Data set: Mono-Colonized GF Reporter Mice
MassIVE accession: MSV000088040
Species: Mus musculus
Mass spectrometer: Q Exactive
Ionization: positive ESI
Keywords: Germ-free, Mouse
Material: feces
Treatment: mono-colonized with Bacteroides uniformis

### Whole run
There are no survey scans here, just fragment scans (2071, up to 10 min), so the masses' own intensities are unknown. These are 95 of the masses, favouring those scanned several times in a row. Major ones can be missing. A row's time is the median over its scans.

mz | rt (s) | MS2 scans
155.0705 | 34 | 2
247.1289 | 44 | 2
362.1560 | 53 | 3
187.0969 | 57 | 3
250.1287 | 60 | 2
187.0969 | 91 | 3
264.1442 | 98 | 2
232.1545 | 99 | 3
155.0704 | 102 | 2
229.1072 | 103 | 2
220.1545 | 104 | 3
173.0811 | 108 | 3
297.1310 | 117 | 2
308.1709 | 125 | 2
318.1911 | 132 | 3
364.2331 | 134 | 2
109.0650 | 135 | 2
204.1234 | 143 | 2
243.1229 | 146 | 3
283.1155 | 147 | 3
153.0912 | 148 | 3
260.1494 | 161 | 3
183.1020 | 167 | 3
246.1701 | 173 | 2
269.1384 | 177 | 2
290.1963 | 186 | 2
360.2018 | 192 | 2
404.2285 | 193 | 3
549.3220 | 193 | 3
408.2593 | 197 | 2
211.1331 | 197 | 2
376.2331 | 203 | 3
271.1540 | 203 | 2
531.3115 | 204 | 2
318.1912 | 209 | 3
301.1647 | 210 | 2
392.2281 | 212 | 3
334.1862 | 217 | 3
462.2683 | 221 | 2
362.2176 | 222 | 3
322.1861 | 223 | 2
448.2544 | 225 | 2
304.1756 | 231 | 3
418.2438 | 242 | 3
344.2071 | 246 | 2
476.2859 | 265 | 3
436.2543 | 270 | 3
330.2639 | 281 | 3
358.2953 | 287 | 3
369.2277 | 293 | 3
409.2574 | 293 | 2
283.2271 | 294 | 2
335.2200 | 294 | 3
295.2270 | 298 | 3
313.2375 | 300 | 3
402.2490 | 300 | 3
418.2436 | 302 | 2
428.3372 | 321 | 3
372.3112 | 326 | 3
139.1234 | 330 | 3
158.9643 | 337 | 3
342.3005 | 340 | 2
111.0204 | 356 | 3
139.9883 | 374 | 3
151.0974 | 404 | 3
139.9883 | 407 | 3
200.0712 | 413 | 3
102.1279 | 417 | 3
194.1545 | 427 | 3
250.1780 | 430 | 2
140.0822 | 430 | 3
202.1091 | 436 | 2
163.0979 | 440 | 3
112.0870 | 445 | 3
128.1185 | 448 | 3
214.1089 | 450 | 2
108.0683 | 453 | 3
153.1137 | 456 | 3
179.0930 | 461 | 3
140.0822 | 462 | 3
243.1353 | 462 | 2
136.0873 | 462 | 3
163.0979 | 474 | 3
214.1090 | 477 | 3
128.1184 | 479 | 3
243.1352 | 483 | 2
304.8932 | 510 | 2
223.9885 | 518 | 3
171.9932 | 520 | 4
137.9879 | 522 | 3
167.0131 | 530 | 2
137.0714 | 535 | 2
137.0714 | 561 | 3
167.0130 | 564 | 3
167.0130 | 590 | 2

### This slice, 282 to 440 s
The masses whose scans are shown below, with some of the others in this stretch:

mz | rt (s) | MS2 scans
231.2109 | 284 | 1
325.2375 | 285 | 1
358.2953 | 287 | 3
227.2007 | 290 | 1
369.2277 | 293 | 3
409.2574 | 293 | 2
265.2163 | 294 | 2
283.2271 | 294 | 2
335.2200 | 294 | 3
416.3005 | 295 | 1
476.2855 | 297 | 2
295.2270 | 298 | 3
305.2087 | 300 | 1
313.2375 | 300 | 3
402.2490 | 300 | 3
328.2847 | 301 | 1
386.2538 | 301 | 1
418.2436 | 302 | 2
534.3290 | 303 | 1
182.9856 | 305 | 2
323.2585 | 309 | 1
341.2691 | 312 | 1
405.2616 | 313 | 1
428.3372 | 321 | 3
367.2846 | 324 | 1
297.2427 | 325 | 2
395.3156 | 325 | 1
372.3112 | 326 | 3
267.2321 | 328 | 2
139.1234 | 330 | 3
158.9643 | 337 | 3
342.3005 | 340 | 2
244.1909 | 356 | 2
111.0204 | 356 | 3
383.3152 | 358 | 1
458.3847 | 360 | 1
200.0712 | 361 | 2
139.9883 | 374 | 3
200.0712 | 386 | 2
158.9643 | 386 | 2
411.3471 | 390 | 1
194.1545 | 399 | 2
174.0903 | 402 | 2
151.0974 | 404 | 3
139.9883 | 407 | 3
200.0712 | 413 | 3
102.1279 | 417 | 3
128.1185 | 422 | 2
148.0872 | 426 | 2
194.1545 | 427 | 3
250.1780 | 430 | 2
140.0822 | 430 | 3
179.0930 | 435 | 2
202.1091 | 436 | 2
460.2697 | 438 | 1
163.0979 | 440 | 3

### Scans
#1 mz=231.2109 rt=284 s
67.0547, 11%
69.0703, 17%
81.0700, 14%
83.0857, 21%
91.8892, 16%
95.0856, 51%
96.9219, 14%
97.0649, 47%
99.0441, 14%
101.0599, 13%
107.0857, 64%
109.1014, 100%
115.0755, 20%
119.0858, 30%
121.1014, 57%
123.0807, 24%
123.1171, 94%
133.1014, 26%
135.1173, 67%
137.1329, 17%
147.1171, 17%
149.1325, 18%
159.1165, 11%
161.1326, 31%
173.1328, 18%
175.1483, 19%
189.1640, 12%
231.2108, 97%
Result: The ion is C17H27+.
Possible structures for C17H28O [M+H-H2O]+ (probability):
- OC1(C2CCC3CCCCC3C2)C2CCCCC21 (0.10)
- 8-(cyclohepten-1-yl)spiro[4.5]decan-8-ol, OC1(C2=CCCCCC2)CCC2(CCCC2)CC1 (0.05)
- di(cycloocten-1-yl)methanol, OC(C1=CCCCCCC1)C1=CCCCCCC1 (0.04)
- other (0.81)
Fragment ions:
- m/z 67.0547 C5H7+
- m/z 69.0703 C5H9+
- m/z 81.0700 C6H9+
- m/z 83.0857 C6H11+
- m/z 95.0856 C7H11+
- m/z 107.0857 C8H11+
- m/z 109.1014 C8H13+
- m/z 119.0858 C9H11+
- m/z 123.1171 C9H15+
- m/z 133.1014 C10H13+ (loss of C7H14)
- m/z 135.1173 C10H15+ (loss of C7H12)
- m/z 137.1329 C10H17+ (loss of C7H10)
- m/z 147.1171 C11H15+ (loss of C6H12)
- m/z 149.1325 C11H17+ (loss of C6H10)
- m/z 159.1165 C12H15+ (loss of C5H12)
- m/z 161.1326 C12H17+ (loss of C5H10)
- m/z 173.1328 C13H17+ (loss of C4H10)
- m/z 175.1483 C13H19+ (loss of C4H8)
- m/z 189.1640 C14H21+ (loss of C3H6)
- m/z 231.2108 precursor

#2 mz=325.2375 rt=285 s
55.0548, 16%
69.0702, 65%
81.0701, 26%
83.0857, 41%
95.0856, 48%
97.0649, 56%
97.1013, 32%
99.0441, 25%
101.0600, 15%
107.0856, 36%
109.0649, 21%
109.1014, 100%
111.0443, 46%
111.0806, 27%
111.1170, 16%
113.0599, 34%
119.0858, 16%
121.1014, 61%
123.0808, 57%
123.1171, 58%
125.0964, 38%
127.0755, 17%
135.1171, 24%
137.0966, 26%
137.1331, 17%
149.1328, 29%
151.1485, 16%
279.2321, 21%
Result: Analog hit: FA 18:2;O | [M+H]+ | delta +27.9949 | +CO. Ion C19H33O4+, neutral C19H32O4. The formula is firmer than the structure.
Fragment ions:
- m/z 55.0548 C4H7+
- m/z 69.0702 C5H9+
- m/z 81.0701 C6H9+
- m/z 83.0857 C6H11+
- m/z 95.0856 C7H11+
- m/z 97.0649 C6H9O+
- m/z 97.1013 C7H13+
- m/z 99.0441 C5H7O2+
- m/z 107.0856 C8H11+
- m/z 109.0649 C7H9O+
- m/z 109.1014 C8H13+
- m/z 111.0443 C6H7O2+
- m/z 111.0806 C7H11O+
- m/z 111.1170 C8H15+
- m/z 113.0599 C6H9O2+
- m/z 119.0858 C9H11+
- m/z 123.1171 C9H15+
- m/z 125.0964 C8H13O+
- m/z 127.0755 C7H11O2+
- m/z 135.1171 C10H15+
- m/z 137.1331 C10H17+
- m/z 149.1328 C11H17+
- m/z 279.2321 C18H31O2+ (loss of CH2O2)

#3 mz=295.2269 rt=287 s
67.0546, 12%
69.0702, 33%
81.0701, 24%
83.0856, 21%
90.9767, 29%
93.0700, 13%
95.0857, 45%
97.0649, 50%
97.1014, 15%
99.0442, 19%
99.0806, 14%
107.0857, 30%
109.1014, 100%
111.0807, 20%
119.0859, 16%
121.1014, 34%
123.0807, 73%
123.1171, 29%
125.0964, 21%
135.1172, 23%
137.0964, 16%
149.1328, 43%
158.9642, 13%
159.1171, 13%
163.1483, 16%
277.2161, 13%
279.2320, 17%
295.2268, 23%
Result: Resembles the [M+H]+ spectrum of FA 18:4 (m/z 277.2162); the precursor differs by +H2O. Ion formula C18H31O3+. The link is tentative.
Fragment ions:
- m/z 67.0546 C5H7+
- m/z 69.0702 C5H9+
- m/z 81.0701 C6H9+
- m/z 83.0856 C6H11+
- m/z 93.0700 C7H9+
- m/z 95.0857 C7H11+
- m/z 97.0649 C6H9O+
- m/z 97.1014 C7H13+
- m/z 99.0442 C5H7O2+
- m/z 99.0806 C6H11O+
- m/z 107.0857 C8H11+
- m/z 109.1014 C8H13+
- m/z 111.0807 C7H11O+
- m/z 119.0859 C9H11+
- m/z 123.1171 C9H15+
- m/z 125.0964 C8H13O+
- m/z 135.1172 C10H15+
- m/z 149.1328 C11H17+
- m/z 159.1171 C12H15+
- m/z 163.1483 C12H19+
- m/z 277.2161 C18H29O2+ (loss of H2O)
- m/z 295.2268 precursor

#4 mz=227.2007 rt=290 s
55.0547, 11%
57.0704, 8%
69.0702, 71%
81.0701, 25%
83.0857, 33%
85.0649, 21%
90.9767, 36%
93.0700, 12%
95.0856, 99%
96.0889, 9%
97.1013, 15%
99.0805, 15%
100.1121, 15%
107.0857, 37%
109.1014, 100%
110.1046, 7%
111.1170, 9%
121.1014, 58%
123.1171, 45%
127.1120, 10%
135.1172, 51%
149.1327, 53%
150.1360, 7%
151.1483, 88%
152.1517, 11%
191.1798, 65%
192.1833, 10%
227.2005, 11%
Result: Ion C14H27O2+, likely [M+H]+ of C14H26O2; structure open.
Fragment ions:
- m/z 55.0547 C4H7+
- m/z 57.0704 C4H9+
- m/z 69.0702 C5H9+
- m/z 81.0701 C6H9+
- m/z 83.0857 C6H11+
- m/z 85.0649 C5H9O+
- m/z 93.0700 C7H9+
- m/z 95.0856 C7H11+
- m/z 97.1013 C7H13+
- m/z 99.0805 C6H11O+
- m/z 107.0857 C8H11+
- m/z 109.1014 C8H13+
- m/z 111.1170 C8H15+
- m/z 123.1171 C9H15+
- m/z 127.1120 C8H15O+
- m/z 149.1327 C11H17+
- m/z 151.1483 C11H19+ (loss of C3H8O2)
- m/z 191.1798 C14H23+ (loss of 2 H2O)
- m/z 227.2005 precursor

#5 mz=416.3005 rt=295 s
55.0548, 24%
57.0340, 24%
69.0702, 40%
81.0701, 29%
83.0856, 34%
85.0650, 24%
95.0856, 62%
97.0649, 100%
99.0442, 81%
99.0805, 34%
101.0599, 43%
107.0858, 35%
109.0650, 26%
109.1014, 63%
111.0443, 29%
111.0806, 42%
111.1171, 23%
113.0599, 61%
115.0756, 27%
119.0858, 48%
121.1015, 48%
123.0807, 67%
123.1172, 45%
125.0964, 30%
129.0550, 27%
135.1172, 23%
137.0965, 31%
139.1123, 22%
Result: Ion C22H42NO6+, likely [M+NH4]+ of C22H38O6; structure open.
Possible structures for C22H38O6 [M+NH4]+ (probability):
- CCCC1OC(=O)C(C)C(=O)C(C)C(O)C(C)CC(C)C(=O)C(C)C(O)C1C (0.24)
- C=CC1C(CC)OC(=O)C(C)C(O)C(C)C(O)C(C)CC(C)C(=O)C(C)C1O (0.03)
- COC1C(C)CC2(CO2)C(=O)C(C)C(O)C(C)C(C)OC(=O)C(C)C(C)C1C (0.03)
- other (0.70)
Fragment ions:
- m/z 55.0548 C4H7+
- m/z 57.0340 C3H5O+
- m/z 69.0702 C5H9+
- m/z 81.0701 C6H9+
- m/z 83.0856 C6H11+
- m/z 85.0650 C5H9O+
- m/z 95.0856 C7H11+
- m/z 97.0649 C6H9O+
- m/z 99.0442 C5H7O2+
- m/z 99.0805 C6H11O+
- m/z 101.0599 C5H9O2+
- m/z 107.0858 C8H11+
- m/z 109.0650 C7H9O+
- m/z 109.1014 C8H13+
- m/z 111.0443 C6H7O2+
- m/z 111.0806 C7H11O+
- m/z 111.1171 C8H15+
- m/z 113.0599 C6H9O2+
- m/z 115.0756 C6H11O2+
- m/z 119.0858 C9H11+
- m/z 123.1172 C9H15+
- m/z 125.0964 C8H13O+
- m/z 129.0550 C6H9O3+
- m/z 135.1172 C10H15+
- m/z 139.1123 C9H15O+

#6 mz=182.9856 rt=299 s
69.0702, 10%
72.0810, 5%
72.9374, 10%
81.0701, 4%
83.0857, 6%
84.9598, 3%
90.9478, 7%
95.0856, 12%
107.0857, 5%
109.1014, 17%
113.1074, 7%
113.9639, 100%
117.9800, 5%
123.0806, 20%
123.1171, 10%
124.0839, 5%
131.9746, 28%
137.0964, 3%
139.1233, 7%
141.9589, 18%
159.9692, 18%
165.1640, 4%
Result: Reads as iron adduct ion (FeC5H7N2O2+).

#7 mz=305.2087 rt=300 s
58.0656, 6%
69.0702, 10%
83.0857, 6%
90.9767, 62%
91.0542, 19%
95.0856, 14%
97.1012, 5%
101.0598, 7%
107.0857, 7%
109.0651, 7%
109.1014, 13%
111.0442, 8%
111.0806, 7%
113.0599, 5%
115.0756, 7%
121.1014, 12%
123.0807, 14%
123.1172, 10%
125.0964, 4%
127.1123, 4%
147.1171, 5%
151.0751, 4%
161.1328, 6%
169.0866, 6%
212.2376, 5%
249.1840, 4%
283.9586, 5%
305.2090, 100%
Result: Ion formula probably C17H30NaO3+. This ion alone may not settle the call.
Fragment ions:
- m/z 69.0702 C5H9+
- m/z 83.0857 C6H11+
- m/z 91.0542 C7H7+
- m/z 95.0856 C7H11+
- m/z 97.1012 C7H13+
- m/z 101.0598 C5H9O2+
- m/z 107.0857 C8H11+
- m/z 109.0651 C7H9O+
- m/z 109.1014 C8H13+
- m/z 111.0442 C6H7O2+
- m/z 111.0806 C7H11O+
- m/z 113.0599 C6H9O2+
- m/z 115.0756 C6H11O2+
- m/z 123.1172 C9H15+
- m/z 125.0964 C8H13O+
- m/z 127.1123 C8H15O+
- m/z 147.1171 C11H15+
- m/z 151.0751 C9H11O2+
- m/z 161.1328 C12H17+
- m/z 169.0866 C9H13O3+
- m/z 249.1840 C14H26NaO2+ (loss of C3H4O)
- m/z 305.2090 precursor

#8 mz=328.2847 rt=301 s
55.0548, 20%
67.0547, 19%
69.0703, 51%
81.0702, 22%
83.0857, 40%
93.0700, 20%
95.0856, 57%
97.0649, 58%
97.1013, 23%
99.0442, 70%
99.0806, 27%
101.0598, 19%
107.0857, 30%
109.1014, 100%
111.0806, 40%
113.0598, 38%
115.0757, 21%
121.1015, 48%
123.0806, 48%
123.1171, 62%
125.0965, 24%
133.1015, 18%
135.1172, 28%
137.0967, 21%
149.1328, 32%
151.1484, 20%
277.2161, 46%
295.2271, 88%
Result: Ion formula probably C19H38NO3+.
Fragment ions:
- m/z 55.0548 C4H7+
- m/z 67.0547 C5H7+
- m/z 69.0703 C5H9+
- m/z 81.0702 C6H9+
- m/z 83.0857 C6H11+
- m/z 93.0700 C7H9+
- m/z 95.0856 C7H11+
- m/z 97.0649 C6H9O+
- m/z 97.1013 C7H13+
- m/z 99.0442 C5H7O2+
- m/z 99.0806 C6H11O+
- m/z 101.0598 C5H9O2+
- m/z 107.0857 C8H11+
- m/z 109.1014 C8H13+
- m/z 111.0806 C7H11O+
- m/z 113.0598 C6H9O2+
- m/z 115.0757 C6H11O2+
- m/z 123.1171 C9H15+
- m/z 125.0965 C8H13O+
- m/z 133.1015 C10H13+
- m/z 135.1172 C10H15+
- m/z 149.1328 C11H17+
- m/z 151.1484 C11H19+

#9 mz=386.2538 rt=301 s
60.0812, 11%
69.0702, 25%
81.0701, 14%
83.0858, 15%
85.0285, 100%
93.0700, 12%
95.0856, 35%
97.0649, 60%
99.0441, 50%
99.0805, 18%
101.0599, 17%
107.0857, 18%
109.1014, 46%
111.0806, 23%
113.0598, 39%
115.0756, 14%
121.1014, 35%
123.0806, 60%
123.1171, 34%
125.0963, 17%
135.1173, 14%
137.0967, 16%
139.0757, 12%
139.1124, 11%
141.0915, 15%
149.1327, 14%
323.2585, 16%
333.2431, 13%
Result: Level 3: CAR 13:2;O2 | C20H35NO6 | [M+H]+.
Fragment ions:
- m/z 60.0812 C3H10N+
- m/z 69.0702 C5H9+
- m/z 81.0701 C6H9+
- m/z 83.0858 C6H11+
- m/z 85.0285 C4H5O2+
- m/z 93.0700 C7H9+
- m/z 95.0856 C7H11+
- m/z 97.0649 C6H9O+
- m/z 99.0441 C5H7O2+
- m/z 99.0805 C6H11O+
- m/z 101.0599 C5H9O2+
- m/z 107.0857 C8H11+
- m/z 109.1014 C8H13+
- m/z 111.0806 C7H11O+
- m/z 113.0598 C6H9O2+
- m/z 115.0756 C6H11O2+
- m/z 123.1171 C9H15+
- m/z 125.0963 C8H13O+
- m/z 135.1173 C10H15+
- m/z 139.0757 C8H11O2+
- m/z 139.1124 C9H15O+
- m/z 141.0915 C8H13O2+
- m/z 149.1327 C11H17+

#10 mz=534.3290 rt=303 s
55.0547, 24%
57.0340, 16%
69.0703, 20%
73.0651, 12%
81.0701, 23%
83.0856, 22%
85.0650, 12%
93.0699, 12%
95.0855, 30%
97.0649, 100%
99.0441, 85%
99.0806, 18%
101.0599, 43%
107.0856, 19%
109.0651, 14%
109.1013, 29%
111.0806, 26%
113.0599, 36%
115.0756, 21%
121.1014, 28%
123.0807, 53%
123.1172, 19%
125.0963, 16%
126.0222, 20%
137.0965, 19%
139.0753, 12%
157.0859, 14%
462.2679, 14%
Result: [M+NH4]+ of C26H45NO7S; a weak lead is Taurocholic acid, CC(CCC(=O)NCCS(=O)(=O)O)C1CCC2C3C(O)CC4CC(O)CCC4(C)C3CC(O)C12C or something close to it. The selected precursor is its M+1 isotope peak.

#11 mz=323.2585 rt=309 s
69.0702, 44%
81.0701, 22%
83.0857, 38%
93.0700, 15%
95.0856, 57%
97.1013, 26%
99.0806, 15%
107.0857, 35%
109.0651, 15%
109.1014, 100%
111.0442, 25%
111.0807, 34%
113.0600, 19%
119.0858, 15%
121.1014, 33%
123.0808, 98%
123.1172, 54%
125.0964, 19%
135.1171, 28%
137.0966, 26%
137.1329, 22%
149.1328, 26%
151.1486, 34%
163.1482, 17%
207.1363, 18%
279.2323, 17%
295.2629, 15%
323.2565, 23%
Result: The ion is C20H35O3+. This ion alone may not settle the call.
Fragment ions:
- m/z 69.0702 C5H9+
- m/z 81.0701 C6H9+
- m/z 83.0857 C6H11+
- m/z 93.0700 C7H9+
- m/z 95.0856 C7H11+
- m/z 97.1013 C7H13+
- m/z 99.0806 C6H11O+
- m/z 107.0857 C8H11+
- m/z 109.0651 C7H9O+
- m/z 109.1014 C8H13+
- m/z 111.0442 C6H7O2+
- m/z 111.0807 C7H11O+
- m/z 113.0600 C6H9O2+
- m/z 119.0858 C9H11+
- m/z 123.1172 C9H15+
- m/z 125.0964 C8H13O+
- m/z 135.1171 C10H15+
- m/z 137.1329 C10H17+
- m/z 149.1328 C11H17+
- m/z 151.1486 C11H19+
- m/z 163.1482 C12H19+
- m/z 279.2323 C18H31O2+ (loss of C2H4O)
- m/z 295.2629 C19H35O2+ (loss of CO)
- m/z 323.2565 precursor

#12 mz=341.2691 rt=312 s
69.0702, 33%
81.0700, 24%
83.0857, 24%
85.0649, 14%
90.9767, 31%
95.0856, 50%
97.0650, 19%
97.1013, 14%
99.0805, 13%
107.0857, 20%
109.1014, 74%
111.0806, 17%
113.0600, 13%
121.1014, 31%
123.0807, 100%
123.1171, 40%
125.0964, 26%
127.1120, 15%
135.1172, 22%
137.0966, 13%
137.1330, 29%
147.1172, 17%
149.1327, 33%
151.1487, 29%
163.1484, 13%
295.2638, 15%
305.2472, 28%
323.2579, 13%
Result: Ion C20H37O4+, likely [M+H]+ of C20H36O4; structure open.
Fragment ions:
- m/z 69.0702 C5H9+
- m/z 81.0700 C6H9+
- m/z 83.0857 C6H11+
- m/z 85.0649 C5H9O+
- m/z 95.0856 C7H11+
- m/z 97.0650 C6H9O+
- m/z 97.1013 C7H13+
- m/z 99.0805 C6H11O+
- m/z 107.0857 C8H11+
- m/z 109.1014 C8H13+
- m/z 111.0806 C7H11O+
- m/z 113.0600 C6H9O2+
- m/z 123.1171 C9H15+
- m/z 125.0964 C8H13O+
- m/z 127.1120 C8H15O+
- m/z 135.1172 C10H15+
- m/z 137.1330 C10H17+
- m/z 147.1172 C11H15+
- m/z 149.1327 C11H17+
- m/z 151.1487 C11H19+
- m/z 163.1484 C12H19+
- m/z 295.2638 C19H35O2+ (loss of CH2O2)
- m/z 305.2472 C20H33O2+ (loss of 2 H2O)
- m/z 323.2579 C20H35O3+ (loss of H2O)

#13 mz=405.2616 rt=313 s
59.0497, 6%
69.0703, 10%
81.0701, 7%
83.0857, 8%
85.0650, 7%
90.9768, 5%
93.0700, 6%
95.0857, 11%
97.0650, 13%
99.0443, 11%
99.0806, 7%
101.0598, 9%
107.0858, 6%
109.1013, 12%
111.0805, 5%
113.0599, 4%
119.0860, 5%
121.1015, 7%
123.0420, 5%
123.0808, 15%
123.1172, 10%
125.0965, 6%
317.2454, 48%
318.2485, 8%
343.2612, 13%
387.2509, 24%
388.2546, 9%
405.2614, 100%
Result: Ion C22H38NaO5+, likely [M+Na]+ of C22H38O5; structure open.
Fragment ions:
- m/z 59.0497 C3H7O+
- m/z 69.0703 C5H9+
- m/z 81.0701 C6H9+
- m/z 83.0857 C6H11+
- m/z 85.0650 C5H9O+
- m/z 93.0700 C7H9+
- m/z 95.0857 C7H11+
- m/z 97.0650 C6H9O+
- m/z 99.0443 C5H7O2+
- m/z 99.0806 C6H11O+
- m/z 101.0598 C5H9O2+
- m/z 107.0858 C8H11+
- m/z 109.1013 C8H13+
- m/z 111.0805 C7H11O+
- m/z 113.0599 C6H9O2+
- m/z 119.0860 C9H11+
- m/z 123.0420 C5H8NaO2+
- m/z 123.1172 C9H15+
- m/z 125.0965 C8H13O+
- m/z 317.2454 C19H34NaO2+ (loss of C3H4O3)
- m/z 343.2612 C21H36NaO2+ (loss of CH2O3)
- m/z 387.2509 C22H36NaO4+ (loss of H2O)
- m/z 405.2614 precursor

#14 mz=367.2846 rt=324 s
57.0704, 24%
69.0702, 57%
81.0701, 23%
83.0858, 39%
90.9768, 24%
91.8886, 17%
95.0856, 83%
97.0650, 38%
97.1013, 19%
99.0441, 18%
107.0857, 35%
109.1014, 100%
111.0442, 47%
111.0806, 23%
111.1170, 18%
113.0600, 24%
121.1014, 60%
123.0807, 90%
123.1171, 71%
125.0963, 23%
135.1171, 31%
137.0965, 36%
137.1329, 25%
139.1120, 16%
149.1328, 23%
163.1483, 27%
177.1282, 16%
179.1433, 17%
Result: The ion is C22H39O4+.
Fragment ions:
- m/z 57.0704 C4H9+
- m/z 69.0702 C5H9+
- m/z 81.0701 C6H9+
- m/z 83.0858 C6H11+
- m/z 95.0856 C7H11+
- m/z 97.0650 C6H9O+
- m/z 97.1013 C7H13+
- m/z 99.0441 C5H7O2+
- m/z 107.0857 C8H11+
- m/z 109.1014 C8H13+
- m/z 111.0442 C6H7O2+
- m/z 111.0806 C7H11O+
- m/z 111.1170 C8H15+
- m/z 113.0600 C6H9O2+
- m/z 123.1171 C9H15+
- m/z 125.0963 C8H13O+
- m/z 135.1171 C10H15+
- m/z 137.1329 C10H17+
- m/z 139.1120 C9H15O+
- m/z 149.1328 C11H17+
- m/z 163.1483 C12H19+
- m/z 177.1282 C12H17O+
- m/z 179.1433 C12H19O+

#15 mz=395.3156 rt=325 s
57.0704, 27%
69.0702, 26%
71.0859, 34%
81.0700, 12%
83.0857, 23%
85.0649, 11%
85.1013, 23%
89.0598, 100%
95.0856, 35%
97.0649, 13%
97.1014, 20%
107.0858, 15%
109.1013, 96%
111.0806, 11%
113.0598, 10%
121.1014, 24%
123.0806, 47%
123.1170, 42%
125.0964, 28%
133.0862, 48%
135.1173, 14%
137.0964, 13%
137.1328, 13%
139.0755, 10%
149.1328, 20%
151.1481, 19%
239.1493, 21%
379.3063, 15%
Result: Ion C24H43O4+, likely [M+H]+ of C24H42O4; structure open.
Fragment ions:
- m/z 57.0704 C4H9+
- m/z 69.0702 C5H9+
- m/z 71.0859 C5H11+
- m/z 81.0700 C6H9+
- m/z 83.0857 C6H11+
- m/z 85.0649 C5H9O+
- m/z 85.1013 C6H13+
- m/z 95.0856 C7H11+
- m/z 97.0649 C6H9O+
- m/z 97.1014 C7H13+
- m/z 107.0858 C8H11+
- m/z 109.1013 C8H13+
- m/z 111.0806 C7H11O+
- m/z 113.0598 C6H9O2+
- m/z 123.1170 C9H15+
- m/z 125.0964 C8H13O+
- m/z 135.1173 C10H15+
- m/z 137.1328 C10H17+
- m/z 139.0755 C8H11O2+
- m/z 149.1328 C11H17+
- m/z 151.1481 C11H19+

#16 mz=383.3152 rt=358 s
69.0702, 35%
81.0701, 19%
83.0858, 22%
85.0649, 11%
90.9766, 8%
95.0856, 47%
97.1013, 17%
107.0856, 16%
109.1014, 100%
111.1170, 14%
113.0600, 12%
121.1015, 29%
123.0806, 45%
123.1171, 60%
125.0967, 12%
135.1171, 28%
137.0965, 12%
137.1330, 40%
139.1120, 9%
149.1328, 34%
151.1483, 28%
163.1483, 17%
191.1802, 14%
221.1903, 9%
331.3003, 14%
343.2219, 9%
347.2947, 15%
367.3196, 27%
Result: Ion C23H43O4+, likely [M+H]+ of C23H42O4; structure open.
Fragment ions:
- m/z 69.0702 C5H9+
- m/z 81.0701 C6H9+
- m/z 83.0858 C6H11+
- m/z 85.0649 C5H9O+
- m/z 95.0856 C7H11+
- m/z 97.1013 C7H13+
- m/z 107.0856 C8H11+
- m/z 109.1014 C8H13+
- m/z 111.1170 C8H15+
- m/z 113.0600 C6H9O2+
- m/z 123.1171 C9H15+
- m/z 125.0967 C8H13O+
- m/z 135.1171 C10H15+
- m/z 137.1330 C10H17+
- m/z 139.1120 C9H15O+
- m/z 149.1328 C11H17+
- m/z 151.1483 C11H19+
- m/z 163.1483 C12H19+
- m/z 191.1802 C14H23+
- m/z 221.1903 C15H25O+
- m/z 347.2947 C23H39O2+ (loss of 2 H2O)

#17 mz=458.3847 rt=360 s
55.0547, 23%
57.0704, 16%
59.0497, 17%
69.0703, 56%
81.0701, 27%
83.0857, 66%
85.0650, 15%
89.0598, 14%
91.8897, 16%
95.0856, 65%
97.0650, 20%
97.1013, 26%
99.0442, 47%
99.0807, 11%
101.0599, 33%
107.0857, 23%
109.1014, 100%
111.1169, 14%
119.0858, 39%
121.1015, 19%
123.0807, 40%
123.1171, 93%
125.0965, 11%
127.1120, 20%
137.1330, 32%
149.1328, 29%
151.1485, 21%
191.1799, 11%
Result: Ion formula probably C26H52NO5+.
Fragment ions:
- m/z 55.0547 C4H7+
- m/z 57.0704 C4H9+
- m/z 59.0497 C3H7O+
- m/z 69.0703 C5H9+
- m/z 81.0701 C6H9+
- m/z 83.0857 C6H11+
- m/z 85.0650 C5H9O+
- m/z 95.0856 C7H11+
- m/z 97.0650 C6H9O+
- m/z 97.1013 C7H13+
- m/z 99.0442 C5H7O2+
- m/z 99.0807 C6H11O+
- m/z 101.0599 C5H9O2+
- m/z 107.0857 C8H11+
- m/z 109.1014 C8H13+
- m/z 111.1169 C8H15+
- m/z 119.0858 C9H11+
- m/z 123.1171 C9H15+
- m/z 125.0965 C8H13O+
- m/z 127.1120 C8H15O+
- m/z 137.1330 C10H17+
- m/z 149.1328 C11H17+
- m/z 151.1485 C11H19+
- m/z 191.1799 C14H23+

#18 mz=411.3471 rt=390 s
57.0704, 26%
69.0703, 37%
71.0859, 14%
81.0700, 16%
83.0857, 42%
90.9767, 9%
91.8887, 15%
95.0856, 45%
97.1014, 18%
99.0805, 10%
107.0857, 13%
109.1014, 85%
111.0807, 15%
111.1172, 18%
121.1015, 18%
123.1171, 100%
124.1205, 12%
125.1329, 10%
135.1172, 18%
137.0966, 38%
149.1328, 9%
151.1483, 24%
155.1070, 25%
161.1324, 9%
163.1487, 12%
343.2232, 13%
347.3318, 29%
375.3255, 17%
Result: Ion C25H47O4+, likely [M+H]+ of C25H46O4; structure open.
Fragment ions:
- m/z 57.0704 C4H9+
- m/z 69.0703 C5H9+
- m/z 71.0859 C5H11+
- m/z 81.0700 C6H9+
- m/z 83.0857 C6H11+
- m/z 95.0856 C7H11+
- m/z 97.1014 C7H13+
- m/z 99.0805 C6H11O+
- m/z 107.0857 C8H11+
- m/z 109.1014 C8H13+
- m/z 111.0807 C7H11O+
- m/z 111.1172 C8H15+
- m/z 123.1171 C9H15+
- m/z 125.1329 C9H17+
- m/z 135.1172 C10H15+
- m/z 149.1328 C11H17+
- m/z 151.1483 C11H19+
- m/z 155.1070 C9H15O2+
- m/z 161.1324 C12H17+
- m/z 163.1487 C12H19+
- m/z 347.3318 C24H43O+ (loss of CH2O2 + H2O)
- m/z 375.3255 C25H43O2+ (loss of 2 H2O)

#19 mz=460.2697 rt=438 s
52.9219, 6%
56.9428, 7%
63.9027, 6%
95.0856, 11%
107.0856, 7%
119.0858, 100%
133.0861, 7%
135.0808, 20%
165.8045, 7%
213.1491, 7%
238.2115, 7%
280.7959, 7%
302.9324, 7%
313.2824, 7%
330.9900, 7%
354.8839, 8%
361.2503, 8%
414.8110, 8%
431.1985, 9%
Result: The ion is C26H38NO6+.
Fragment ions:
- m/z 95.0856 C7H11+
- m/z 107.0856 C8H11+
- m/z 119.0858 C9H11+
- m/z 135.0808 C9H11O+
- m/z 213.1491 C12H21O3+

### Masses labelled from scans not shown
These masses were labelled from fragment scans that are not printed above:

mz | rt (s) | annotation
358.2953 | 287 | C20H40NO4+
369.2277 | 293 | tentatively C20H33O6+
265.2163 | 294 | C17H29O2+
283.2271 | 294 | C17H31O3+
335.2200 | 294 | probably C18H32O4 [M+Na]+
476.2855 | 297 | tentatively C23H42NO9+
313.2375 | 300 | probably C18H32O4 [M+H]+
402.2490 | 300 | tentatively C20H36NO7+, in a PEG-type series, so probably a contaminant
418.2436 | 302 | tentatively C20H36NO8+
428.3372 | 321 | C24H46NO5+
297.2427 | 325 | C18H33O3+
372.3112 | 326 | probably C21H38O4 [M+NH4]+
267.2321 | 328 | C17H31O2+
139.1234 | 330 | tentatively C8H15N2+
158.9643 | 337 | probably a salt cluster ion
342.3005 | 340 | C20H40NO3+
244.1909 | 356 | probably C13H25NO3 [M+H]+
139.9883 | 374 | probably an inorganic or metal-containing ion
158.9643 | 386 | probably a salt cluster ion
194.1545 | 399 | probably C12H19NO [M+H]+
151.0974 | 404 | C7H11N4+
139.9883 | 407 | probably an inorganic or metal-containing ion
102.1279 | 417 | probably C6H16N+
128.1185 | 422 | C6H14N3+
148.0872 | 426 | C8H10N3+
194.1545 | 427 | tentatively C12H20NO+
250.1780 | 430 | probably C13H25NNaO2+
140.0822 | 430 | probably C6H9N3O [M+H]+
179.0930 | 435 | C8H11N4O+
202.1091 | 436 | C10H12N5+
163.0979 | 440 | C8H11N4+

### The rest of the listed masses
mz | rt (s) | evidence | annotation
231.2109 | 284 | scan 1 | C17H27+
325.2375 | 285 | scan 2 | probably C19H32O4 [M+H]+
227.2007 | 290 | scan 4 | probably C14H26O2 [M+H]+
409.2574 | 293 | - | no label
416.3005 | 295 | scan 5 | probably C22H38O6 [M+NH4]+
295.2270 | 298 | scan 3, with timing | probably [M+H-H2O]+ of the molecule that gives 313.2375 (C18H32O4)
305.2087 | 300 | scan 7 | tentatively C17H30NaO3+
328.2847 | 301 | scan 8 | tentatively C19H38NO3+
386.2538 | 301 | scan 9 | CAR 13:2;O2, C20H35NO6 [M+H]+
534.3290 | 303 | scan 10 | perhaps an isotope peak of C26H49N2O7S+, in a PEG-type series, so probably a contaminant
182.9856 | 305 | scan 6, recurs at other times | probably an iron adduct ion (perhaps background, or a peak's tail)
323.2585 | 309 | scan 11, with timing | probably [M+H-H2O]+ of the molecule that gives 341.2691 (C20H36O4)
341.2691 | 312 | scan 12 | probably C20H36O4 [M+H]+
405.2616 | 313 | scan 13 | probably C22H38O5 [M+Na]+
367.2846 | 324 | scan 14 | C22H39O4+
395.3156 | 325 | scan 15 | probably C24H42O4 [M+H]+
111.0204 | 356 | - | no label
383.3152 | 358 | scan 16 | probably C23H42O4 [M+H]+
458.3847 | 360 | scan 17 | tentatively C26H52NO5+
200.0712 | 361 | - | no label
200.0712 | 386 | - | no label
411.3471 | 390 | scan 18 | probably C25H46O4 [M+H]+
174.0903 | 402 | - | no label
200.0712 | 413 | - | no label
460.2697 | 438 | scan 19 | C26H38NO6+

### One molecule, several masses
- At 300 s, 2 masses probably come from one molecule, C18H32O4: 313.2375 [M+H]+ and 295.2270 [M+H-H2O]+.
- At 312 s, 2 masses probably come from one molecule, C20H36O4: 341.2691 [M+H]+ and 323.2585 [M+H-H2O]+.